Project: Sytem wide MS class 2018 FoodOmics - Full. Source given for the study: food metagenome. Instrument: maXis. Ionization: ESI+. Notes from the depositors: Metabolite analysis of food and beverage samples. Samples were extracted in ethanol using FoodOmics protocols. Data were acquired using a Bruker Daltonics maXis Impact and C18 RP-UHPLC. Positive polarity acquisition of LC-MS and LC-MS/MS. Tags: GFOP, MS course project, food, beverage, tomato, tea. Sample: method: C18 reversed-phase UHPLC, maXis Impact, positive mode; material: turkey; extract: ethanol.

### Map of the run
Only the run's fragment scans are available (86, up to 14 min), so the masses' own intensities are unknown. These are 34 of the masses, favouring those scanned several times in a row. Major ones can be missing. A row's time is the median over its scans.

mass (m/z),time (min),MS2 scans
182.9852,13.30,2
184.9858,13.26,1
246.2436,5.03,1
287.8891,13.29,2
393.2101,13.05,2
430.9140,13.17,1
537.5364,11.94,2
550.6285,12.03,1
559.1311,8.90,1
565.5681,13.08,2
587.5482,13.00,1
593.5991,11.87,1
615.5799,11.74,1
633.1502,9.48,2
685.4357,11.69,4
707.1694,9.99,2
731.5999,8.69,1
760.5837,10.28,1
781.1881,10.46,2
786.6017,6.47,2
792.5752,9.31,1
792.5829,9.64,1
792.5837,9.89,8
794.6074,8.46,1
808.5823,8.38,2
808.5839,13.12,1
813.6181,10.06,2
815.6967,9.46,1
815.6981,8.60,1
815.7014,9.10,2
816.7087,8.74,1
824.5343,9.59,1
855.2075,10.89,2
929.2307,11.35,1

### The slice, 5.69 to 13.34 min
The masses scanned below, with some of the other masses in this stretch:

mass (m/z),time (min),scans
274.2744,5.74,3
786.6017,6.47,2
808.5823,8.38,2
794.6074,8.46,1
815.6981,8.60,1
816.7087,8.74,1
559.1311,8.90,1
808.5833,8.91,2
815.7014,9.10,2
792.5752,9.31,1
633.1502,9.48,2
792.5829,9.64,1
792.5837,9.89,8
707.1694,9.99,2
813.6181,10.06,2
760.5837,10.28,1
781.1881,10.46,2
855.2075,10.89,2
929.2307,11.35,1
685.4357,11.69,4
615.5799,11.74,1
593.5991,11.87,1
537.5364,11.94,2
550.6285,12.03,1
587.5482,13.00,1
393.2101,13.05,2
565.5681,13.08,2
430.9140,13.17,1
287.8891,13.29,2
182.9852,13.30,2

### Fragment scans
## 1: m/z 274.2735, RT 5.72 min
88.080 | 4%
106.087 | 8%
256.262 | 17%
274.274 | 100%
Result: Likely formula C16H35NO2 ([M+H]+, ion C16H36NO2+). (p = 0.80).
Peak assignments:
  274.274 C16H36NO2+ precursor
  256.262 C16H34NO+ (loss of H2O)
  106.087 C4H12NO2+
Ranked candidates:
  0.34 Lauryldiethanolamine, CCCCCCCCCCCCN(CCO)CCO as [M+H]+
  0.23 Palmitic acid, CCCCCCCCCCCCCCCC(=O)O as [M+NH4]+
  0.43 not listed

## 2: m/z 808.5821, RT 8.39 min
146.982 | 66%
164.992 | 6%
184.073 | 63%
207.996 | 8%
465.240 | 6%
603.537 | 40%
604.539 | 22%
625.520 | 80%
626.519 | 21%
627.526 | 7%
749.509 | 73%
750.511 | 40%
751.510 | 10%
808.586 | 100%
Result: Tentatively the lipid PC 36:2 (C44H84NO8P, [M+Na]+). This ion alone may not settle the call. (p = 0.62).
Peak assignments:
  808.586 C44H84NNaO8P+ precursor
  751.510 C40H75NNaO8P+•
  749.509 C41H75NaO8P+ (loss of C3H9N)
  465.240 C23H39NaO6P+
  164.992 C2H7NaO5P+
  146.982 C2H5NaO4P+

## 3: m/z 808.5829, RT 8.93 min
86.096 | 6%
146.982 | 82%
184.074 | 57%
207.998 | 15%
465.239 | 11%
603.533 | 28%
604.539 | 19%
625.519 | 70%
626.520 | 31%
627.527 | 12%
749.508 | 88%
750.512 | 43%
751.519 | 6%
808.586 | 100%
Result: The ion is C44H84NNaO8P+. (p = 0.95). Likely class: Glycerophospholipids.
Peak assignments:
  808.586 C44H84NNaO8P+ precursor
  749.508 C41H75NaO8P+ (loss of C3H9N)
  465.239 C23H39NaO6P+
  207.998 C3H8NNaO6P+
  146.982 C2H5NaO4P+
  86.096 C5H12N+

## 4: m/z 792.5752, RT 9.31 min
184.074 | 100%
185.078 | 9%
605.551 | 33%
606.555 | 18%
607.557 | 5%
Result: Ion formula probably C42H83NO10P+. The call may need more than this one scan. (p = 0.52).
Peak assignments:
  606.555 C35H77NO4P+
  605.551 C39H73O4+
  184.074 C5H15NO4P+

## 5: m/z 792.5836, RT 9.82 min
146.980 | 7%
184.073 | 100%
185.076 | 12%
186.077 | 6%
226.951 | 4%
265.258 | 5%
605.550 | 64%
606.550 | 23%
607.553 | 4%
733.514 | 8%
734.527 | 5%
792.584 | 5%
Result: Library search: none. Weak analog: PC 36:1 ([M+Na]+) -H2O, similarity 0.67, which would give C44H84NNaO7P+. Formula: undetermined.

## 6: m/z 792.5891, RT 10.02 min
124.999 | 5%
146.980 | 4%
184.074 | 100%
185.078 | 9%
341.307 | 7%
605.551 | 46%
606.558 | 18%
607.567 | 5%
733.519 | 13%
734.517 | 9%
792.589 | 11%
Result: Tentatively the lipid PC O-38:6 (C46H82NO7P, [M+H]+). A better scan would help confirm this. (p = 0.64).
Peak assignments:
  792.589 C46H83NO7P+ precursor
  733.519 C43H74O7P+ (loss of C3H9N)
  607.567 C39H75O4+
  605.551 C39H73O4+
  341.307 C21H41O3+
  184.074 C5H15NO4P+
  124.999 C2H6O4P+

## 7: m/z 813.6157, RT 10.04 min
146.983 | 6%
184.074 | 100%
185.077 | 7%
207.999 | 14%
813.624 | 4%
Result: Ion formula probably C45H86N2O8P+. This ion alone may not settle the call. (p = 0.65).
Peak assignments:
  184.074 C5H15NO4P+
  146.983 C4H4O4P+

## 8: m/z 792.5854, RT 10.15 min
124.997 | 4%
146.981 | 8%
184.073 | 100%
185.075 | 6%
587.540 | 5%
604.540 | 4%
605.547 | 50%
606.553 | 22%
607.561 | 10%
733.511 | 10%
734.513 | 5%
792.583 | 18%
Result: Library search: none. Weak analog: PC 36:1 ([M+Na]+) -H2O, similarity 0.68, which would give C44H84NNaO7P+. Formula: undetermined. Precursor loses C3H9N to 733.511.

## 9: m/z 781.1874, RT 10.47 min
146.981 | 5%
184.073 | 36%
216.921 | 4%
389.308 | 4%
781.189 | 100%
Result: Reads as siloxane background ion. A better scan would help confirm this. (p = 0.93)

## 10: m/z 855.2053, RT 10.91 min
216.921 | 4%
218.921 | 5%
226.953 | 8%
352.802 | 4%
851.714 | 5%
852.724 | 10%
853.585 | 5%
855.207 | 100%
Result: Reads as siloxane background ion. A better scan would help confirm this. (p = 0.93)

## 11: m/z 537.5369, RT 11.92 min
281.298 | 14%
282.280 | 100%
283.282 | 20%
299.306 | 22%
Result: [M+H]+ of C34H68N2O2; a weak lead is N-[2-(hexadecanoylamino)ethyl]hexadecanamide, CCCCCCCCCCCCCCCC(=O)NCCNC(=O)CCCCCCCCCCCCCCC or something close to it. (p = 0.68). Likely class: Fatty Acyls.
Peak assignments:
  299.306 C18H39N2O+
  282.280 C18H36NO+

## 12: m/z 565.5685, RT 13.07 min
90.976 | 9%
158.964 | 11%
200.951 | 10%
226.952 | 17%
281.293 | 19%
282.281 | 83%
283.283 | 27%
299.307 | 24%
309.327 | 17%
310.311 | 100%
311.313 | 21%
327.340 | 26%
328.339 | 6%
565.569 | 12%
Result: Ion formula probably C36H73N2O2+. The call may need more than this one scan. (p = 0.75).
Peak assignments:
  565.569 C36H73N2O2+ precursor
  310.311 C20H40NO+
  309.327 C20H41N2+
  299.307 C18H39N2O+
  282.281 C18H36NO+
Ranked candidates for C36H72N2O2 [M+H]+:
  0.10 N-[2-(hexadecanoylamino)ethyl]octadecanamide, CCCCCCCCCCCCCCCCCC(=O)NCCNC(=O)CCCCCCCCCCCCCCC
  0.04 CCCCCCCCCCCCCCCC(=O)NCCN(CC)C(=O)CCCCCCCCCCCCCCC (in silico)
  0.86 not listed

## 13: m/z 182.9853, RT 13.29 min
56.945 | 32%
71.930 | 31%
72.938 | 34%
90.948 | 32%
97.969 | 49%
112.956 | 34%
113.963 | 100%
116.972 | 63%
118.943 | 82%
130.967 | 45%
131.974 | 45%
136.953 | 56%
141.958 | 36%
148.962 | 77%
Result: Reads as inorganic or metal-containing ion. (p = 0.80)

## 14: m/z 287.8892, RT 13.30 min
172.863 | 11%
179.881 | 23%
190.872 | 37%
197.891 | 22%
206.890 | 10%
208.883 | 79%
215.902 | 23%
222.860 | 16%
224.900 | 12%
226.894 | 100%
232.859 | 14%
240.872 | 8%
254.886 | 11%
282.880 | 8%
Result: Reads as inorganic or metal-containing ion. (p = 0.80)

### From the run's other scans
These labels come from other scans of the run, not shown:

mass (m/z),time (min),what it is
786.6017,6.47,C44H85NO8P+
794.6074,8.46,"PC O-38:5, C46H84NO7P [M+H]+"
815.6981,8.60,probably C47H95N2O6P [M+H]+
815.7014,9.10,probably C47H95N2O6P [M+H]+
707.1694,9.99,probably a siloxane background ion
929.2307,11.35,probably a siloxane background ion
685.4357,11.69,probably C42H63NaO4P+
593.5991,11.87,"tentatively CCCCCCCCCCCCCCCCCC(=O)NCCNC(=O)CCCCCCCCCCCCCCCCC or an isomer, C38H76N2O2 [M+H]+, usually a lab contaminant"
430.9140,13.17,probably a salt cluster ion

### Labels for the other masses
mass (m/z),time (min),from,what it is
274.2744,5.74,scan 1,probably C16H35NO2 [M+H]+
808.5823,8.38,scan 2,"tentatively PC 36:2, C44H84NO8P [M+Na]+"
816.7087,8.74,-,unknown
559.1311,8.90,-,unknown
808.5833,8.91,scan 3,C44H84NNaO8P+
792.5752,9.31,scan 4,tentatively C42H83NO10P+
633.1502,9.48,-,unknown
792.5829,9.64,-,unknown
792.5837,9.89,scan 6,"tentatively PC O-38:6, C46H82NO7P [M+H]+"
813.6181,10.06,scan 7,tentatively C45H86N2O8P+
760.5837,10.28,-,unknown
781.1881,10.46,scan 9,probably a siloxane background ion
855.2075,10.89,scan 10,probably a siloxane background ion
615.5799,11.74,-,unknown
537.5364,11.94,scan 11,"tentatively N-[2-(hexadecanoylamino)ethyl]hexadecanamide or an isomer, C34H68N2O2 [M+H]+, usually a lab contaminant"
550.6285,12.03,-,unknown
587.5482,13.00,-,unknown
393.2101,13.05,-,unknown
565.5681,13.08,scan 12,tentatively C36H73N2O2+
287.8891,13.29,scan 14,probably an inorganic or metal-containing ion
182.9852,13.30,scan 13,probably an inorganic or metal-containing ion